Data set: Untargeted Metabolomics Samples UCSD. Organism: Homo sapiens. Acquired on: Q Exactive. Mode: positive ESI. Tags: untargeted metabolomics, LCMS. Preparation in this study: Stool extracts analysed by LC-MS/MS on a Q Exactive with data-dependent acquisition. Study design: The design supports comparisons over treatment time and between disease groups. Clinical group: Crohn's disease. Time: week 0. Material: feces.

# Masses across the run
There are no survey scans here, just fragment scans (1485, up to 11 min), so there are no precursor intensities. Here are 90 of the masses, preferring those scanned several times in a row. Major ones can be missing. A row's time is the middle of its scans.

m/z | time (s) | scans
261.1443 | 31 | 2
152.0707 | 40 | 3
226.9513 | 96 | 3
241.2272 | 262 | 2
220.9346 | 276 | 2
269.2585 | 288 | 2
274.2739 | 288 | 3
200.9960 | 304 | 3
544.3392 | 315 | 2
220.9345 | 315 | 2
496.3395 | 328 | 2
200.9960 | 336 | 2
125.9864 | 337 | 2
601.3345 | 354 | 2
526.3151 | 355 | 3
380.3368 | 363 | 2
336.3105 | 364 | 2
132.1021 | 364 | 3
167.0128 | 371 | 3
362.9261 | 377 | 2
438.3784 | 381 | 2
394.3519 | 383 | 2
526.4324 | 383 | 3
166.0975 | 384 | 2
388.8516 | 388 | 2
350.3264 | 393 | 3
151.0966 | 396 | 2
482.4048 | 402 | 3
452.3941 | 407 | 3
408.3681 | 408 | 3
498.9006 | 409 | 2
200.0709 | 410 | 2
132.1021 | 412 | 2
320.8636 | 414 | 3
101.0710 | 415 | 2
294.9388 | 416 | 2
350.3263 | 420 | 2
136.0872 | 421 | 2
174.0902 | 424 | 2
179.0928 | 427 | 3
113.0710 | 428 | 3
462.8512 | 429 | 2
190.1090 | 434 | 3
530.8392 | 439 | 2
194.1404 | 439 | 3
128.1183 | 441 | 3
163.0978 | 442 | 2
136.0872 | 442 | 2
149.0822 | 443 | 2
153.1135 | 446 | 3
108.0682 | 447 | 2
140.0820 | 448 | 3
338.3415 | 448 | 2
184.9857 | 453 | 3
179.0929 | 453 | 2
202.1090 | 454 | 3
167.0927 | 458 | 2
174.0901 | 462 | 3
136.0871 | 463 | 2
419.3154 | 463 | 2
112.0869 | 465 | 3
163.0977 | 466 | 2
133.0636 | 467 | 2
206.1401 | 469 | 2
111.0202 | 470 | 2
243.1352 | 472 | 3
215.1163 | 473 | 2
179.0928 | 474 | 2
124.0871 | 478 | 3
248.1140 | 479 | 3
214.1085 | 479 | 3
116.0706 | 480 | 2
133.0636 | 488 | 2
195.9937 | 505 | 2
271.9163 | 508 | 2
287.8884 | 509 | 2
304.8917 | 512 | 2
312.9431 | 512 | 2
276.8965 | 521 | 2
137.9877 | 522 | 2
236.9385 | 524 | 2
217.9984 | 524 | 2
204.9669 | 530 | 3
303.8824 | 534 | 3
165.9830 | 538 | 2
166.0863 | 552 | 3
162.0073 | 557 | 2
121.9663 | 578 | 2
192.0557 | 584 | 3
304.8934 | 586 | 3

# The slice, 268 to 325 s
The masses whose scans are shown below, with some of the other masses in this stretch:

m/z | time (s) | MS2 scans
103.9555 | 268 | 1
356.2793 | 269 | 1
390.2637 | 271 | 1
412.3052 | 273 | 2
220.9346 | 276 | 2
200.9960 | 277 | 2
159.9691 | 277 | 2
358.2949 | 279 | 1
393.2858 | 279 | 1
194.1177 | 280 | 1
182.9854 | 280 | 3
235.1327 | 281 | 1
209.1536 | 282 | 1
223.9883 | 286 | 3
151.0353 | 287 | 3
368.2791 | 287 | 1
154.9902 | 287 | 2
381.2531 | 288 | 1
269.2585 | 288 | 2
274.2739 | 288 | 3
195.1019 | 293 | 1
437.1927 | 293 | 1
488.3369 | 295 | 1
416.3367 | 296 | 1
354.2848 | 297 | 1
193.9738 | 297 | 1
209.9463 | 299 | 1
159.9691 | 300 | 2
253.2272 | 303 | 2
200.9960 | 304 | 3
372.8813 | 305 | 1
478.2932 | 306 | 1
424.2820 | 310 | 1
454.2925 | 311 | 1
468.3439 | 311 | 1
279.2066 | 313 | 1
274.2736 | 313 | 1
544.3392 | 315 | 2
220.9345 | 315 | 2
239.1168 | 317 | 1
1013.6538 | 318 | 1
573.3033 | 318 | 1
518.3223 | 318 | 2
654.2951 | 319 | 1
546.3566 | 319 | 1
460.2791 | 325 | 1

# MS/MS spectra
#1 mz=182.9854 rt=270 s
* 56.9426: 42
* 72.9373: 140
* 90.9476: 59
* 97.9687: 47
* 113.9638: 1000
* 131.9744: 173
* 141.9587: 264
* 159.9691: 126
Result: Likely inorganic or metal-containing ion.

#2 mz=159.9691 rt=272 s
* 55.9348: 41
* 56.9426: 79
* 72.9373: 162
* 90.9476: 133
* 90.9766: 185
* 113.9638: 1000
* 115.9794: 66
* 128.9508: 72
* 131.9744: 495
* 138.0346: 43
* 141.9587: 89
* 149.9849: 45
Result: Likely inorganic or metal-containing ion.

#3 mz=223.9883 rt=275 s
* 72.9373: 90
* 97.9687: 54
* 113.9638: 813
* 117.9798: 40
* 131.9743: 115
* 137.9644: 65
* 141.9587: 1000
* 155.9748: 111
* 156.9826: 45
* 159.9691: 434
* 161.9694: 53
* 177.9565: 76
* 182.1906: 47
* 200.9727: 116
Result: Likely inorganic or metal-containing ion.

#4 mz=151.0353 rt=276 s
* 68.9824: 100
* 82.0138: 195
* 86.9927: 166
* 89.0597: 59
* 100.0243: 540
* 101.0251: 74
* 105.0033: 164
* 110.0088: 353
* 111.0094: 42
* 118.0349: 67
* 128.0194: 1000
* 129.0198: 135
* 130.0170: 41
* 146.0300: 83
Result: Reads as magnesium adduct ion (MgC5H7N2O2+).

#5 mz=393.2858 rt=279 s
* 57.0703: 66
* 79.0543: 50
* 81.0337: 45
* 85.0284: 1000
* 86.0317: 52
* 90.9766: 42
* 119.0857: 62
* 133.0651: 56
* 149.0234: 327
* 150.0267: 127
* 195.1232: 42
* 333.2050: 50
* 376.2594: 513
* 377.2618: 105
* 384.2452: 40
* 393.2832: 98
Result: Mass differences fit NH3 to 376.2594. Small ions: 119.0857 C9H11+, 85.0284 C4H5O2+, 57.0703 C4H9+.

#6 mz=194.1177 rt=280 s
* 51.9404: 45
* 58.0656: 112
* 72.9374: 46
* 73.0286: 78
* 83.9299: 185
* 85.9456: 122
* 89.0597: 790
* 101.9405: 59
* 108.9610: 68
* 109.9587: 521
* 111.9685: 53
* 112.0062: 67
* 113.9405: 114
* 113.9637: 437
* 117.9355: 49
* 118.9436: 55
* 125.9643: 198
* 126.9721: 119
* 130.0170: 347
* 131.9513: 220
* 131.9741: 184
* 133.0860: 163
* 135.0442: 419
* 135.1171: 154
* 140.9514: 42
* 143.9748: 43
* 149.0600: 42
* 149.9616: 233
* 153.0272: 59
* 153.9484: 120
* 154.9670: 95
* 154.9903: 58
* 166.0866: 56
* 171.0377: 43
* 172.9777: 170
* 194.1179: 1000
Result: Best ion formula, uncertain: C11H16NO2+. Much of the strong signal is not assigned to this ion.

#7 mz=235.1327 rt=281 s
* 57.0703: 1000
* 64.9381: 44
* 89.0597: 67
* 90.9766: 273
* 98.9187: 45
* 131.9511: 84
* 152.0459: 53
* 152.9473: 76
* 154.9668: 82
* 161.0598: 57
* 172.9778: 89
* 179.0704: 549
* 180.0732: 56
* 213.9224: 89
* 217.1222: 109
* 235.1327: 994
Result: Ion C14H19O3+, likely [M+H]+ of C14H18O3; structure open.
Annotated peaks: 57.0703 = C4H9+ (C10H10O3 lost); 161.0598 = C10H9O2+ (C4H10O lost); 179.0704 = C10H11O3+ (C4H8 lost); 217.1222 = C14H17O2+ (H2O lost); 235.1327 = precursor
Structure candidates for C14H18O3 [M+H]+, most likely first: 7-tert-butyl-5,8-dihydroxy-3,4-dihydro-2H-naphthalen-1-one, CC(C)(C)c1cc(O)c2c(c1O)C(=O)CCC2 (0.09); 1-(3-acetyl-5-tert-butyl-2-hydroxyphenyl)ethanone, CC(=O)c1cc(C(C)(C)C)cc(C(C)=O)c1O (0.04); CC(C)(C)c1cc(C(=O)O)c(O)c2c1CCC2 (0.04); other (0.83)

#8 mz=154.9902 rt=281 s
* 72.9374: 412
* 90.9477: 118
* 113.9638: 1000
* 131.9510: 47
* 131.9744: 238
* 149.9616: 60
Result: Likely inorganic or metal-containing ion.

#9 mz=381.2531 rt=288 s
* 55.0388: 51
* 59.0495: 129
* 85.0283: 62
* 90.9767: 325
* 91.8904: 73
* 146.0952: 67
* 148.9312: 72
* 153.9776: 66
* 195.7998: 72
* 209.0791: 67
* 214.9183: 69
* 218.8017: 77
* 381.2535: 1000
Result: Small ions: 85.0283 C4H5O2+, 59.0495 C3H7O+.

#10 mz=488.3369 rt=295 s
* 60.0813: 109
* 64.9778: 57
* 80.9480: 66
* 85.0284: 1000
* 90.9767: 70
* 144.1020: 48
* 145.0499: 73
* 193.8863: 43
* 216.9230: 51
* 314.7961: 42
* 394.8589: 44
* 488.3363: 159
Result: Likely the lipid CAR 22:6;O (C29H45NO5, [M+H]+).
Annotated peaks: 60.0813 = C3H10N+; 85.0284 = C4H5O2+; 144.1020 = C7H14NO2+; 145.0499 = C6H9O4+; 488.3363 = precursor

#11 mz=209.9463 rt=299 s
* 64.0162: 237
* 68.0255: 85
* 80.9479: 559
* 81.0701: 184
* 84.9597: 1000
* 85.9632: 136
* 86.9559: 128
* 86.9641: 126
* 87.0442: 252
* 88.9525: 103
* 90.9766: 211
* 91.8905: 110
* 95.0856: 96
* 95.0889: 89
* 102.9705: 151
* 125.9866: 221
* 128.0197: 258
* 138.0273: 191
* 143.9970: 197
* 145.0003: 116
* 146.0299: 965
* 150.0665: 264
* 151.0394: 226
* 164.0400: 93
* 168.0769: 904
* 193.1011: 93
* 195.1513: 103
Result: Not annotated.

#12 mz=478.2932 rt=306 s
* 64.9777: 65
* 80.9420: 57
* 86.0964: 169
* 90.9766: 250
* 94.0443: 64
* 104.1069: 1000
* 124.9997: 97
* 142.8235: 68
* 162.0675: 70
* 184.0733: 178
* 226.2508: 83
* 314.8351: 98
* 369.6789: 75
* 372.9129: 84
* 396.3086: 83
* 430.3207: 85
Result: Best ion formula, uncertain: C23H45NO7P+. This scan alone may not settle the call.
Annotated peaks: 86.0964 = C5H12N+; 104.1069 = C5H14NO+; 124.9997 = C2H6O4P+; 184.0733 = C5H15NO4P+
Structure candidates for C23H44NO7P [M+H]+, most likely first: GP-NAE 18:2, CCCCCC=CCC=CCCCCCCCC(=O)NCCOP(=O)(O)OCC(O)CO (0.25); CCCCCC=CCC=CCCCCCCCC(=O)C(CN)OP(=O)(O)OCC(O)CO (0.05); other (0.70)

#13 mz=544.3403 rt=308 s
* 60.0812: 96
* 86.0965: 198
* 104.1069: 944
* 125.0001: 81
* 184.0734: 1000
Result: Level 3: LPC 20:4 | C28H50NO7P | [M+H]+. The chain is known only by its carbons and double bonds.
Annotated peaks: 60.0812 = C3H10N+; 86.0965 = C5H12N+; 104.1069 = C5H14NO+; 125.0001 = C2H6O4P+; 184.0734 = C5H15NO4P+

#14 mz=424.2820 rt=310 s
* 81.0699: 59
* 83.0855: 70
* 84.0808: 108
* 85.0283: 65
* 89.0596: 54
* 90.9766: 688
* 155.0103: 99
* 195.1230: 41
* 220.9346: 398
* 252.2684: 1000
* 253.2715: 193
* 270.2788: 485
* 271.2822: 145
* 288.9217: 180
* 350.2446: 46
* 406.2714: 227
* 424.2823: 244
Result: Best ion formula, uncertain: C20H43NO6P+. Class: Glycerophospholipids.
Annotated peaks: 81.0699 = C6H9+; 83.0855 = C6H11+; 84.0808 = C5H10N+; 85.0283 = C4H5O2+; 89.0596 = C4H9O2+; 155.0103 = C3H8O5P+; 252.2684 = C17H34N+ (C3H9O6P lost); 270.2788 = C17H36NO+ (C3H7O5P lost); 350.2446 = C17H37NO4P+ (C3H6O2 lost); 406.2714 = C20H41NO5P+ (H2O lost); 424.2823 = precursor

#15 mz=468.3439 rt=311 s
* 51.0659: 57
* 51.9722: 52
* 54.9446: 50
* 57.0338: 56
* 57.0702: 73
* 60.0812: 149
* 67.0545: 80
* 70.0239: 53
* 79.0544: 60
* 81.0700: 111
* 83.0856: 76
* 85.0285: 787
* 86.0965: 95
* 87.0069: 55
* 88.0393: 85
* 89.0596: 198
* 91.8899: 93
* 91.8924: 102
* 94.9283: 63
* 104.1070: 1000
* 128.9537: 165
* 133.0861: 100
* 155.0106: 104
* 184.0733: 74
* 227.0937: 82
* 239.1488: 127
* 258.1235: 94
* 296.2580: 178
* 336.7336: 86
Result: Likely the lipid LPC O-15:0 (C23H50NO6P, [M+H]+). This scan alone may not settle the call.
Annotated peaks: 57.0338 = C3H5O+; 57.0702 = C4H9+; 60.0812 = C3H10N+; 67.0545 = C5H7+; 79.0544 = C6H7+; 81.0700 = C6H9+; 83.0856 = C6H11+; 85.0285 = C4H5O2+; 86.0965 = C5H12N+; 87.0069 = C3H3O3+; 88.0393 = C3H6NO2+; 104.1070 = C5H14NO+; 155.0106 = C3H8O5P+; 184.0733 = C5H15NO4P+

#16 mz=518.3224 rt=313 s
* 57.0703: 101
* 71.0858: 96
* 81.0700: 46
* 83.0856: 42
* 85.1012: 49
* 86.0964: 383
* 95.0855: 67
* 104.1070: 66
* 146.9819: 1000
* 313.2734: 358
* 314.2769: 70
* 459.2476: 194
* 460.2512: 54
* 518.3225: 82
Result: Likely the lipid LPC 16:0 (C24H50NO7P, [M+Na]+).
Annotated peaks: 57.0703 = C4H9+; 71.0858 = C5H11+; 81.0700 = C6H9+; 83.0856 = C6H11+; 85.1012 = C6H13+; 86.0964 = C5H12N+; 95.0855 = C7H11+; 104.1070 = C5H14NO+; 146.9819 = C2H5NaO4P+; 313.2734 = C19H37O3+; 459.2476 = C21H41NaO7P+ (C3H9N lost); 518.3225 = precursor

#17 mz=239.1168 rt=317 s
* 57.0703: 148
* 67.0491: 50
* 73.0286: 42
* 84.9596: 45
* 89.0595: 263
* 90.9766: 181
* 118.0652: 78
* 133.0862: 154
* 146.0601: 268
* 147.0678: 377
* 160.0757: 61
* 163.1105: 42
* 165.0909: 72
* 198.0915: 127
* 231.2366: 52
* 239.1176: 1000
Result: Ion formula C15H15N2O+; adduct and structure open. May be an in-source fragment.
Annotated peaks: 57.0703 = C4H9+ (C11H6N2O lost); 118.0652 = C8H8N+ (C7H7NO lost); 146.0601 = C9H8NO+ (C6H7N lost); 147.0678 = C9H9NO+•; 160.0757 = C10H10NO+ (C5H5N lost); 198.0915 = C13H12NO+ (C2H3N lost); 239.1176 = precursor

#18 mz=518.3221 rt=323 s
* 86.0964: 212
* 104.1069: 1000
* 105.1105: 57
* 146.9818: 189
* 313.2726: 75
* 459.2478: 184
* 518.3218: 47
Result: Lipid LPC 16:0 (C24H50NO7P, [M+Na]+), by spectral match. Class: lysophosphatidylcholine.
Annotated peaks: 86.0964 = C5H12N+; 104.1069 = C5H14NO+; 146.9818 = C2H5NaO4P+; 459.2478 = C21H41NaO7P+ (C3H9N lost); 518.3218 = precursor

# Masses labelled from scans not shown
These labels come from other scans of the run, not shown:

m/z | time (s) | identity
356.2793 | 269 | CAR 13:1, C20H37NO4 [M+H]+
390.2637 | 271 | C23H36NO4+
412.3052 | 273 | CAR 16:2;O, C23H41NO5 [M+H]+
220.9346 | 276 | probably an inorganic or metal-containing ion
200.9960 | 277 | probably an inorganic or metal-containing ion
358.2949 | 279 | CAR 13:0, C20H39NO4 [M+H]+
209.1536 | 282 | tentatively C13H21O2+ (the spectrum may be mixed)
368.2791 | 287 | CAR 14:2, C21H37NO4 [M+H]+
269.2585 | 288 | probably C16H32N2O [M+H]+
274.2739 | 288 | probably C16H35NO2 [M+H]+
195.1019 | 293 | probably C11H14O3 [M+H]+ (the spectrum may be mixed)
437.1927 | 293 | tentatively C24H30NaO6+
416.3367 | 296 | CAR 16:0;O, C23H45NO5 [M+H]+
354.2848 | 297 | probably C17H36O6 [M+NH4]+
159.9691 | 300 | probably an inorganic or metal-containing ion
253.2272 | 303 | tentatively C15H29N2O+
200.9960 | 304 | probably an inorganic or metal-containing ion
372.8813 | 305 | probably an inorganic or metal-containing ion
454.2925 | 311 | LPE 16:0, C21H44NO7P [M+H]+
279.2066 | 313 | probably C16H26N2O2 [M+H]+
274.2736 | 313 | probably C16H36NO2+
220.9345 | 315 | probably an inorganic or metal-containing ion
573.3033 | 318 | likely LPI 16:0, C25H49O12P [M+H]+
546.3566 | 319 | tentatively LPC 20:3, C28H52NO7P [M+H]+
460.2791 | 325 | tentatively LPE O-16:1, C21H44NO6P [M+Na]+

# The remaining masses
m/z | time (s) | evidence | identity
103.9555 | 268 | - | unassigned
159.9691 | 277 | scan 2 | probably an inorganic or metal-containing ion
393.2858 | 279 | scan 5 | unassigned
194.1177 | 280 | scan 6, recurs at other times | tentatively C11H16NO2+ (the spectrum may be mixed) (perhaps background, or a peak's tail)
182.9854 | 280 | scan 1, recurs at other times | probably an inorganic or metal-containing ion (perhaps background, or a peak's tail)
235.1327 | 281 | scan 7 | probably C14H18O3 [M+H]+
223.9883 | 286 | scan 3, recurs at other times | probably an inorganic or metal-containing ion (perhaps background, or a peak's tail)
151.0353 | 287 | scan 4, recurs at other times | probably a magnesium adduct ion (perhaps background, or a peak's tail)
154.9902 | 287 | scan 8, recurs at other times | probably an inorganic or metal-containing ion (perhaps background, or a peak's tail)
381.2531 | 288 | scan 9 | unassigned
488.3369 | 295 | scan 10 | likely CAR 22:6;O, C29H45NO5 [M+H]+
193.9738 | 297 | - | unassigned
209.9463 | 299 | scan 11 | unassigned
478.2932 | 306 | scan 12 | tentatively C23H45NO7P+
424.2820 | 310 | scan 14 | tentatively C20H43NO6P+
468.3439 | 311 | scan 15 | likely LPC O-15:0, C23H50NO6P [M+H]+
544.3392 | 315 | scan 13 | LPC 20:4, C28H50NO7P [M+H]+
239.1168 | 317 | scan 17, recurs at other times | probably C15H15N2O+ (perhaps background, or a peak's tail)
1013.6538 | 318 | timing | probably [2M+Na]+ of the molecule that gives 518.3223 (likely LPC 16:0)
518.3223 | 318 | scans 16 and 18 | likely LPC 16:0, C24H50NO7P [M+Na]+
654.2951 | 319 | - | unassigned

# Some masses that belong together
- At 318 s, 2 masses probably come from one molecule, likely LPC 16:0 (C24H50NO7P): 518.3223 [M+Na]+ and 1013.6538 [2M+Na]+.